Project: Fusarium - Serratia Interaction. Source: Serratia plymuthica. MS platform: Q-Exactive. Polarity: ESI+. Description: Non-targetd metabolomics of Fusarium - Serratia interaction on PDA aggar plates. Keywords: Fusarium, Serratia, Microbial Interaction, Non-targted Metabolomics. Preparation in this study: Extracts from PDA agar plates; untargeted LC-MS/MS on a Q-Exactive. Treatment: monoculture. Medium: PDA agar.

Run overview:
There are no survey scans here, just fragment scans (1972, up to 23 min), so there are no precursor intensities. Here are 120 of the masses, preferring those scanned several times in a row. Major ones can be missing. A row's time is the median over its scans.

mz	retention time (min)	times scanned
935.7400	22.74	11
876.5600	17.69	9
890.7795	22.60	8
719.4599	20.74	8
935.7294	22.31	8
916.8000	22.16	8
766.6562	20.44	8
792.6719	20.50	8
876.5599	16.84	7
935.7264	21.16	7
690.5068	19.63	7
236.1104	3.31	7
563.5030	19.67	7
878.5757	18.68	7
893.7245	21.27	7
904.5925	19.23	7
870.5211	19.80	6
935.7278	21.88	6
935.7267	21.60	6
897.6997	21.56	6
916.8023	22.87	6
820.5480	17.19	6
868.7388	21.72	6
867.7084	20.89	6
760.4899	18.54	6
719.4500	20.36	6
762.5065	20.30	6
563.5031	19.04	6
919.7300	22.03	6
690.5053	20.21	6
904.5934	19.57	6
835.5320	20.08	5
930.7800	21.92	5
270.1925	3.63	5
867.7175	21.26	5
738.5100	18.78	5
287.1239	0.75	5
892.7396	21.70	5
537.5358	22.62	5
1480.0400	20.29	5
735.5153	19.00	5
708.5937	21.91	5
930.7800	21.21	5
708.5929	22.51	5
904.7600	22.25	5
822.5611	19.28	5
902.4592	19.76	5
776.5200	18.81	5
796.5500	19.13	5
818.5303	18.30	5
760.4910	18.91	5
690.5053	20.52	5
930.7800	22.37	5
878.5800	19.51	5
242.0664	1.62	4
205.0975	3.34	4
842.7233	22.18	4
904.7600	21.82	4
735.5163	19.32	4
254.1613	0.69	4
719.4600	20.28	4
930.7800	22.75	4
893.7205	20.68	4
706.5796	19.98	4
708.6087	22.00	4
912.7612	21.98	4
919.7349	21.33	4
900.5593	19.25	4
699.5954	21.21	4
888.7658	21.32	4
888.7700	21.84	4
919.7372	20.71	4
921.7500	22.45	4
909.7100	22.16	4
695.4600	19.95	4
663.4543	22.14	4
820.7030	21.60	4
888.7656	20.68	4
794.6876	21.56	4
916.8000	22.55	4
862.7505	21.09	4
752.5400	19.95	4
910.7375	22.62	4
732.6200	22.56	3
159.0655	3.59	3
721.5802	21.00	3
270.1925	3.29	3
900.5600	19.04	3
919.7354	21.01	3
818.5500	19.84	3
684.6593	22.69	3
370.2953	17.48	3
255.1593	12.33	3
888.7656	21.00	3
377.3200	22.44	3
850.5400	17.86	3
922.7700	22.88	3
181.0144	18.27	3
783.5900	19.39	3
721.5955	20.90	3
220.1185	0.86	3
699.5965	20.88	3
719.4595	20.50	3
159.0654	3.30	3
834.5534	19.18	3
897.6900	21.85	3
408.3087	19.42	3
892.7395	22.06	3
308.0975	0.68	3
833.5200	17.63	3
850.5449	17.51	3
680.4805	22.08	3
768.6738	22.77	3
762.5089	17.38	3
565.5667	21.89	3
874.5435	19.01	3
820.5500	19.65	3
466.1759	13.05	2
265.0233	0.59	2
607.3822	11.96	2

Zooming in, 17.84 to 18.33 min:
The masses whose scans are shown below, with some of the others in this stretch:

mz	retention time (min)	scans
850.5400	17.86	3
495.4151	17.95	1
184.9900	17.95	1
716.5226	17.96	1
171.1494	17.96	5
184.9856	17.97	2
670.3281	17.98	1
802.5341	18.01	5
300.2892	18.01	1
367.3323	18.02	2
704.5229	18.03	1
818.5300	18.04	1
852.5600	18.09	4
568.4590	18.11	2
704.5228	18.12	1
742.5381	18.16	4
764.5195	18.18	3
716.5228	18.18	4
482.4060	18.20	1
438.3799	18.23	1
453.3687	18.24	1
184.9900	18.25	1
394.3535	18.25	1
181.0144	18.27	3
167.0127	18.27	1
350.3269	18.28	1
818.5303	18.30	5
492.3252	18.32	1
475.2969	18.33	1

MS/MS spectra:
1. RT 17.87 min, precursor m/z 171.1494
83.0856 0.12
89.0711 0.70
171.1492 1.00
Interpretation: Ion C9H19N2O+, likely [M+H]+ of C9H18N2O; structure open. Estimated probability 0.93.
Fragment ions: 171.1492 C9H19N2O+ precursor; 89.0711 C3H9N2O+ (loss of C6H10); 83.0856 C6H11+ (loss of C3H8N2O)
Ranked candidates for C9H18N2O [M+H]+: 2-amino-N-cyclohexylpropanamide, CC(N)C(=O)NC1CCCCC1: 8%; 2-(methylamino)-N-(1-methylcyclopentyl)acetamide, CNCC(=O)NC1(C)CCCC1: 4%; 1-Cyclohexyl-3-ethylurea, CCNC(=O)NC1CCCCC1: 4%; not listed: 84%

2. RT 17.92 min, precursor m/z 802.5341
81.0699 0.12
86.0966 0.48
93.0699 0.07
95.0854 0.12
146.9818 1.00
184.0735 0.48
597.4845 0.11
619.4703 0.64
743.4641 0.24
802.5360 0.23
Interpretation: Lipid PC 36:5 (C44H78NO8P, [M+Na]+); chains and positions are not fixed. Estimated probability 0.93.
Fragment ions: 802.5360 C44H78NNaO8P+ precursor; 743.4641 C41H69NaO8P+ (loss of C3H9N); 146.9818 C2H5NaO4P+; 95.0854 C7H11+; 93.0699 C7H9+; 86.0966 C5H12N+; 81.0699 C6H9+

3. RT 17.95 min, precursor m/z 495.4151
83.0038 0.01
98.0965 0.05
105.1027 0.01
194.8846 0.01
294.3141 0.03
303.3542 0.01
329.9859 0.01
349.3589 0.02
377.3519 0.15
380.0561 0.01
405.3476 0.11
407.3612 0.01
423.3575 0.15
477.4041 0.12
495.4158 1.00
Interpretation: Ion formula C29H55N2O4+; adduct and structure open. Estimated probability 0.98.
Fragment ions: 495.4158 C29H55N2O4+ precursor; 477.4041 C29H53N2O3+ (loss of H2O); 423.3575 C25H47N2O3+ (loss of C4H8O); 405.3476 C25H45N2O2+ (loss of C4H10O2); 377.3519 C24H45N2O+; 349.3589 C23H45N2+; 105.1027 C4H13N2O+; 98.0965 C6H12N+

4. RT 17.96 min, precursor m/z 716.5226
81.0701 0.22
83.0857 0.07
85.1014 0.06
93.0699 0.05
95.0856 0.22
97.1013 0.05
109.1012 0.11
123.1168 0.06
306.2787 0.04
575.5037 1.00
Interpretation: PE 34:2, C39H74NO8P, [M+H]+; phosphatidylethanolamine by its class-specific fragments.
Fragment ions: 575.5037 C37H67O4+; 306.2787 C20H36NO+; 123.1168 C9H15+; 109.1012 C8H13+; 97.1013 C7H13+; 95.0856 C7H11+; 93.0699 C7H9+; 85.1014 C6H13+; 83.0857 C6H11+; 81.0701 C6H9+

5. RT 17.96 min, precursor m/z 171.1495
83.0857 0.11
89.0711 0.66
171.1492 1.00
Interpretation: Ion C9H19N2O+, likely [M+H]+ of C9H18N2O; structure open. Estimated probability 0.93.
Fragment ions: 171.1492 C9H19N2O+ precursor; 89.0711 C3H9N2O+ (loss of C6H10); 83.0857 C6H11+ (loss of C3H8N2O)
Ranked candidates for C9H18N2O [M+H]+: 2-amino-N-cyclohexylpropanamide, CC(N)C(=O)NC1CCCCC1: 8%; 2-(methylamino)-N-(1-methylcyclopentyl)acetamide, CNCC(=O)NC1(C)CCCC1: 4%; 1-Cyclohexyl-3-ethylurea, CCNC(=O)NC1CCCCC1: 4%; not listed: 84%

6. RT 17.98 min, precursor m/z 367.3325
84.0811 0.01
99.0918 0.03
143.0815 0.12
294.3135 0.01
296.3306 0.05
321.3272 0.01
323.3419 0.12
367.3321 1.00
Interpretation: Ion formula C22H43N2O2+; adduct and structure open. Estimated probability 0.98.
Fragment ions: 367.3321 C22H43N2O2+ precursor; 323.3419 C21H43N2+ (loss of CO2); 321.3272 C21H41N2+ (loss of CH2O2); 296.3306 C20H42N+ (loss of C2HNO2); 143.0815 C6H11N2O2+; 99.0918 C5H11N2+; 84.0811 C5H10N+

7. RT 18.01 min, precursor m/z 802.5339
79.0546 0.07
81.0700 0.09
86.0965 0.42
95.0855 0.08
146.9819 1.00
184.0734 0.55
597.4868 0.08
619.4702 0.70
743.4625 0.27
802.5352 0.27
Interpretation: Lipid PC 36:5 (C44H78NO8P, [M+Na]+); chains and positions are not fixed. Estimated probability 0.93.
Fragment ions: 802.5352 C44H78NNaO8P+ precursor; 743.4625 C41H69NaO8P+ (loss of C3H9N); 146.9819 C2H5NaO4P+; 95.0855 C7H11+; 86.0965 C5H12N+; 81.0700 C6H9+; 79.0546 C6H7+

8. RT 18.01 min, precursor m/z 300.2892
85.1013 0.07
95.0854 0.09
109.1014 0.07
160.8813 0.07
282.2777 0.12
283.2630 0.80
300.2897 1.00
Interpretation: Ion formula C18H38NO2+; adduct and structure open. Estimated probability 1.00. Likely class: Organonitrogen compounds.
Fragment ions: 300.2897 C18H38NO2+ precursor; 283.2630 C18H35O2+ (loss of NH3); 109.1014 C8H13+; 95.0854 C7H11+; 85.1013 C6H13+

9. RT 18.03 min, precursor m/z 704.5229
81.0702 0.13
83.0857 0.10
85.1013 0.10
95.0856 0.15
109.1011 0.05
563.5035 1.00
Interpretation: Level 3: PE 33:1 | C38H74NO8P | [M+H]+.
Fragment ions: 563.5035 C36H67O4+; 109.1011 C8H13+; 95.0856 C7H11+; 85.1013 C6H13+; 83.0857 C6H11+; 81.0702 C6H9+

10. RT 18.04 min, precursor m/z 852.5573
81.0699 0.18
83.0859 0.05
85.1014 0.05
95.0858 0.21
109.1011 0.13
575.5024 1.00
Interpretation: Level 3: PI 34:2 | C43H79O13P | [M+NH4]+. Only the total of carbons and double bonds is known.
Fragment ions: 575.5024 C37H67O4+; 109.1011 C8H13+; 95.0858 C7H11+; 85.1014 C6H13+; 83.0859 C6H11+; 81.0699 C6H9+

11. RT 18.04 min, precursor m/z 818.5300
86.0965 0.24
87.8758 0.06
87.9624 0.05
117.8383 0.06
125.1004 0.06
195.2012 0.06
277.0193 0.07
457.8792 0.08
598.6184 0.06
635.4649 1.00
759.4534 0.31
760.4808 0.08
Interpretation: Ion C44H78NNaO9P+, likely [M+Na]+ of C44H78NO9P; structure open. Estimated probability 1.00. Likely class: Glycerophospholipids.
Fragment ions: 86.0965 C5H12N+

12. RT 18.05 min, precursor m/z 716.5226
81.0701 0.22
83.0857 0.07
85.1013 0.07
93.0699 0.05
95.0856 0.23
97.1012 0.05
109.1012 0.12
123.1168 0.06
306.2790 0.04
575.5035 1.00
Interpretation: Fragments are those of a phosphatidylethanolamine. Mass fits PE 34:2, C39H74NO8P, as [M+H]+.
Fragment ions: 575.5035 C37H67O4+; 306.2790 C20H36NO+; 123.1168 C9H15+; 109.1012 C8H13+; 97.1012 C7H13+; 95.0856 C7H11+; 93.0699 C7H9+; 85.1013 C6H13+; 83.0857 C6H11+; 81.0701 C6H9+

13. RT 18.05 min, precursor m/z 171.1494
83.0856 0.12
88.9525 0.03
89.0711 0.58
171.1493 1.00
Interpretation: Ion C9H19N2O+, likely [M+H]+ of C9H18N2O; structure open. Estimated probability 0.94.
Fragment ions: 171.1493 C9H19N2O+ precursor; 89.0711 C3H9N2O+ (loss of C6H10); 83.0856 C6H11+ (loss of C3H8N2O)
Ranked candidates for C9H18N2O [M+H]+: 2-amino-N-cyclohexylpropanamide, CC(N)C(=O)NC1CCCCC1: 8%; 2-(methylamino)-N-(1-methylcyclopentyl)acetamide, CNCC(=O)NC1(C)CCCC1: 4%; 1-Cyclohexyl-3-ethylurea, CCNC(=O)NC1CCCCC1: 4%; not listed: 84%

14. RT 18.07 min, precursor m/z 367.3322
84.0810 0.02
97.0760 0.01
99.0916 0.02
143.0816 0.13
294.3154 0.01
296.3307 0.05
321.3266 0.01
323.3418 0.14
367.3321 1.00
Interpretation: Ion formula C22H43N2O2+; adduct and structure open. Estimated probability 0.98.
Fragment ions: 367.3321 C22H43N2O2+ precursor; 323.3418 C21H43N2+ (loss of CO2); 321.3266 C21H41N2+ (loss of CH2O2); 296.3307 C20H42N+ (loss of C2HNO2); 294.3154 C20H40N+ (loss of C2H3NO2); 143.0816 C6H11N2O2+; 99.0916 C5H11N2+; 97.0760 C5H9N2+; 84.0810 C5H10N+

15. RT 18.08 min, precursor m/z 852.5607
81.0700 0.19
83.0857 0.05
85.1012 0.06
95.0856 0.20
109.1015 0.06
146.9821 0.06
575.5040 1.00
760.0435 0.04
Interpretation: A weak lead: PI 34:2, C43H79O13P, [M+NH4]+. Estimated probability 0.57.
Fragment ions: 575.5040 C37H67O4+; 109.1015 C8H13+; 95.0856 C7H11+; 85.1012 C6H13+; 83.0857 C6H11+; 81.0700 C6H9+

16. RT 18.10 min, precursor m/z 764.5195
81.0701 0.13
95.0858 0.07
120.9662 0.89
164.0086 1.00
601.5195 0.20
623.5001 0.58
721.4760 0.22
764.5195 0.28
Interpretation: Ion C41H76NNaO8P+, likely [M+Na]+ of C41H76NO8P; structure open. Estimated probability 0.95. Likely class: Glycerophospholipids.
Fragment ions: 764.5195 C41H76NNaO8P+ precursor; 721.4760 C39H71NaO8P+ (loss of C2H5N); 623.5001 C39H68NaO4+; 164.0086 C2H8NNaO4P+; 95.0858 C7H11+; 81.0701 C6H9+

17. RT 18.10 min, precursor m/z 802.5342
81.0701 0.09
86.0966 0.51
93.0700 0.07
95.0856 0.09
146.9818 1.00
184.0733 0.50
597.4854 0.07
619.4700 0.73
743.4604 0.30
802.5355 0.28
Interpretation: Lipid PC 36:5 (C44H78NO8P, [M+Na]+); chains and positions are not fixed. Estimated probability 0.93.
Fragment ions: 802.5355 C44H78NNaO8P+ precursor; 743.4604 C41H69NaO8P+ (loss of C3H9N); 146.9818 C2H5NaO4P+; 95.0856 C7H11+; 93.0700 C7H9+; 86.0966 C5H12N+; 81.0701 C6H9+

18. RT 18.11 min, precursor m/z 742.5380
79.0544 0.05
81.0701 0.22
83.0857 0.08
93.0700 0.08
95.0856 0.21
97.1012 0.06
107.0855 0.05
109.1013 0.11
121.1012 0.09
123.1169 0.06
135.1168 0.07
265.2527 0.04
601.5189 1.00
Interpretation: [M+H]+ of PE 36:3, C41H76NO8P (rule-based lipid annotation). Sum composition; the individual chains are not resolved.
Fragment ions: 601.5189 C39H69O4+; 265.2527 C18H33O+; 135.1168 C10H15+; 123.1169 C9H15+; 121.1012 C9H13+; 109.1013 C8H13+; 107.0855 C8H11+; 97.1012 C7H13+; 95.0856 C7H11+; 93.0700 C7H9+; 83.0857 C6H11+; 81.0701 C6H9+; 79.0544 C6H7+

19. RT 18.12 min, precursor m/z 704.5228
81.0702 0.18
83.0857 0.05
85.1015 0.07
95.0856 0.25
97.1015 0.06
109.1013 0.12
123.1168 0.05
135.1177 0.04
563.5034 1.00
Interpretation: PE 33:1, C38H74NO8P, [M+H]+; phosphatidylethanolamine by its class-specific fragments.
Fragment ions: 563.5034 C36H67O4+; 135.1177 C10H15+; 123.1168 C9H15+; 109.1013 C8H13+; 97.1015 C7H13+; 95.0856 C7H11+; 85.1015 C6H13+; 83.0857 C6H11+; 81.0702 C6H9+

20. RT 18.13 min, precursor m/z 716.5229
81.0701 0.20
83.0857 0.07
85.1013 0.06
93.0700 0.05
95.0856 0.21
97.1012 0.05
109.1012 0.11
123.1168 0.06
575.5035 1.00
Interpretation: PE 34:2, C39H74NO8P, [M+H]+; phosphatidylethanolamine by its class-specific fragments. Only the total of carbons and double bonds is known.
Fragment ions: 575.5035 C37H67O4+; 123.1168 C9H15+; 109.1012 C8H13+; 97.1012 C7H13+; 95.0856 C7H11+; 93.0700 C7H9+; 85.1013 C6H13+; 83.0857 C6H11+; 81.0701 C6H9+

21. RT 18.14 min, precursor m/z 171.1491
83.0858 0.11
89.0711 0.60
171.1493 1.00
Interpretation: Ion C9H19N2O+, likely [M+H]+ of C9H18N2O; structure open. Estimated probability 0.93.
Fragment ions: 171.1493 C9H19N2O+ precursor; 89.0711 C3H9N2O+ (loss of C6H10); 83.0858 C6H11+ (loss of C3H8N2O)
Ranked candidates for C9H18N2O [M+H]+: 2-amino-N-cyclohexylpropanamide, CC(N)C(=O)NC1CCCCC1: 8%; 2-(methylamino)-N-(1-methylcyclopentyl)acetamide, CNCC(=O)NC1(C)CCCC1: 4%; 1-Cyclohexyl-3-ethylurea, CCNC(=O)NC1CCCCC1: 4%; not listed: 84%

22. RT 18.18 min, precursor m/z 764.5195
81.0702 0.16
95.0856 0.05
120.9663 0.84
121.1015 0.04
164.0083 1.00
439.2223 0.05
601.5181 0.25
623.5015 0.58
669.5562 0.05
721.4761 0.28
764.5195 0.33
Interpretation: Ion C41H76NNaO8P+, likely [M+Na]+ of C41H76NO8P; structure open. Estimated probability 0.95.
Fragment ions: 764.5195 C41H76NNaO8P+ precursor; 721.4761 C39H71NaO8P+ (loss of C2H5N); 623.5015 C39H68NaO4+; 439.2223 C21H37NaO6P+; 164.0083 C2H8NNaO4P+; 121.1015 C9H13+; 95.0856 C7H11+; 81.0702 C6H9+

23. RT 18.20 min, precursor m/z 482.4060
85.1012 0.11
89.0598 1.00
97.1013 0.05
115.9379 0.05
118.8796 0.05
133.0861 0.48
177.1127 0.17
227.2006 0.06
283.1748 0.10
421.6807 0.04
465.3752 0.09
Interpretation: Ion C25H56NO7+, likely [M+NH4]+ of C25H52O7; structure open. Estimated probability 0.96. Likely class: Organooxygen compounds.
Fragment ions: 283.1748 C12H27O7+; 227.2006 C14H27O2+; 97.1013 C7H13+; 85.1012 C6H13+

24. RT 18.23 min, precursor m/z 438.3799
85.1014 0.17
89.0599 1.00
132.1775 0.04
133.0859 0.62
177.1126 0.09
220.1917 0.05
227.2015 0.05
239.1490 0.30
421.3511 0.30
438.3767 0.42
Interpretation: Ion C23H52NO6+, likely [M+NH4]+ of C23H48O6; structure open. Estimated probability 0.97. Likely class: Organooxygen compounds.
Fragment ions: 438.3767 C23H52NO6+ precursor; 421.3511 C23H49O6+ (loss of NH3); 239.1490 C10H23O6+; 227.2015 C14H27O2+; 220.1917 C11H26NO3+; 85.1014 C6H13+

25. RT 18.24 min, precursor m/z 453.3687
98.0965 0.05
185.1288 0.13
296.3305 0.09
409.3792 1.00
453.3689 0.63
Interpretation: Ion formula probably C26H49N2O4+. Estimated probability 0.67.
Fragment ions: 453.3689 C26H49N2O4+ precursor; 409.3792 C25H49N2O2+ (loss of CO2); 296.3305 C20H42N+; 185.1288 C9H17N2O2+; 98.0965 C6H12N+

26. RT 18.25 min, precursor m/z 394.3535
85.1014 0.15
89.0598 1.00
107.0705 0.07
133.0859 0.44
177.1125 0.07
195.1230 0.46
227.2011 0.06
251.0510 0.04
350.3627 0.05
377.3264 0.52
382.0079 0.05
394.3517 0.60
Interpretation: Ion C21H48NO5+, likely [M+NH4]+ of C21H44O5; structure open. Estimated probability 0.93.
Fragment ions: 394.3517 C21H48NO5+ precursor; 377.3264 C21H45O5+ (loss of NH3); 195.1230 C8H19O5+; 107.0705 C4H11O3+; 85.1014 C6H13+
Ranked candidates for C21H44O5 [M+NH4]+: 2-[2-[2-(2-tridecoxyethoxy)ethoxy]ethoxy]ethanol, CCCCCCCCCCCCCOCCOCCOCCOCCO: 13%; 2-[2-[2-(2-tridecan-7-yloxyethoxy)ethoxy]ethoxy]ethanol, CCCCCCC(CCCCCC)OCCOCCOCCOCCO: 6%; CCCCCCCCCCCC(C)OCCOCCOCCOCCO (in silico): 4%; not listed: 77%

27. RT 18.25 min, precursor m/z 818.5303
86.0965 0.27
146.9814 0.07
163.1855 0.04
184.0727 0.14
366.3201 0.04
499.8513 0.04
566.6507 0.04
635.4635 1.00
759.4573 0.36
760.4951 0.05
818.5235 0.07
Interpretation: Precursor loses C3H9N to 759.4573. Small ions: 86.0965 C5H12N+.

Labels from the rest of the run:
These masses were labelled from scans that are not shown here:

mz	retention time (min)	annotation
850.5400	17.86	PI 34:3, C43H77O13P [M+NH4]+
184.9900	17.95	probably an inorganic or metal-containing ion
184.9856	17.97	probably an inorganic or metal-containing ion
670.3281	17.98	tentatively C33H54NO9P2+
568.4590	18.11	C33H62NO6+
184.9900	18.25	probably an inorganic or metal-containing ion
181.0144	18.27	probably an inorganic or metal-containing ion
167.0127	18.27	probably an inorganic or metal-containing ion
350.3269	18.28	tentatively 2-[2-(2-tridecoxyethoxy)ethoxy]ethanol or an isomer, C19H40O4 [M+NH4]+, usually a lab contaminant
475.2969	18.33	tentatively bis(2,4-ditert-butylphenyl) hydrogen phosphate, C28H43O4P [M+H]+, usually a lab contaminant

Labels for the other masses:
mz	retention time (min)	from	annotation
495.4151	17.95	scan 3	C29H55N2O4+
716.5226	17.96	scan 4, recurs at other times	PE 34:2, C39H74NO8P [M+H]+ (perhaps background, or a peak's tail)
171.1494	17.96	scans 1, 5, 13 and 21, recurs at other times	probably C9H18N2O [M+H]+ (perhaps background, or a peak's tail)
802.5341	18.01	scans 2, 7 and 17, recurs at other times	PC 36:5, C44H78NO8P [M+Na]+ (perhaps background, or a peak's tail)
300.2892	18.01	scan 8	C18H38NO2+
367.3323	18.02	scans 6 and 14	C22H43N2O2+
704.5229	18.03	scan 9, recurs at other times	PE 33:1, C38H74NO8P [M+H]+ (perhaps background, or a peak's tail)
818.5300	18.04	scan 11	probably C44H78NO9P [M+Na]+
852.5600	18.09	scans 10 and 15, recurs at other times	PI 34:2, C43H79O13P [M+NH4]+ (perhaps background, or a peak's tail)
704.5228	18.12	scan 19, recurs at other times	PE 33:1, C38H74NO8P [M+H]+ (perhaps background, or a peak's tail)
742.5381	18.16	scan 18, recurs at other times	PE 36:3, C41H76NO8P [M+H]+ (perhaps background, or a peak's tail)
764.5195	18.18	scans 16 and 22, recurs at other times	probably C41H76NO8P [M+Na]+ (perhaps background, or a peak's tail)
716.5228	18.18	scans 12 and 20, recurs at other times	PE 34:2, C39H74NO8P [M+H]+ (perhaps background, or a peak's tail)
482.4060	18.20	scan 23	probably C25H52O7 [M+NH4]+
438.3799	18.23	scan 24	probably C23H48O6 [M+NH4]+
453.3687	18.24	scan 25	tentatively C26H49N2O4+
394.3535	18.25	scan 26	probably C21H44O5 [M+NH4]+
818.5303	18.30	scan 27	unlabelled
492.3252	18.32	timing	probably [M+NH4]+ of the molecule that gives 475.2969 (C28H43O4P), usually a lab contaminant

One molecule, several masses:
- At 18.33 min, 2 masses probably come from one molecule, tentatively bis(2,4-ditert-butylphenyl) hydrogen phosphate (C28H43O4P), usually a lab contaminant: 475.2969 [M+H]+ and 492.3252 [M+NH4]+.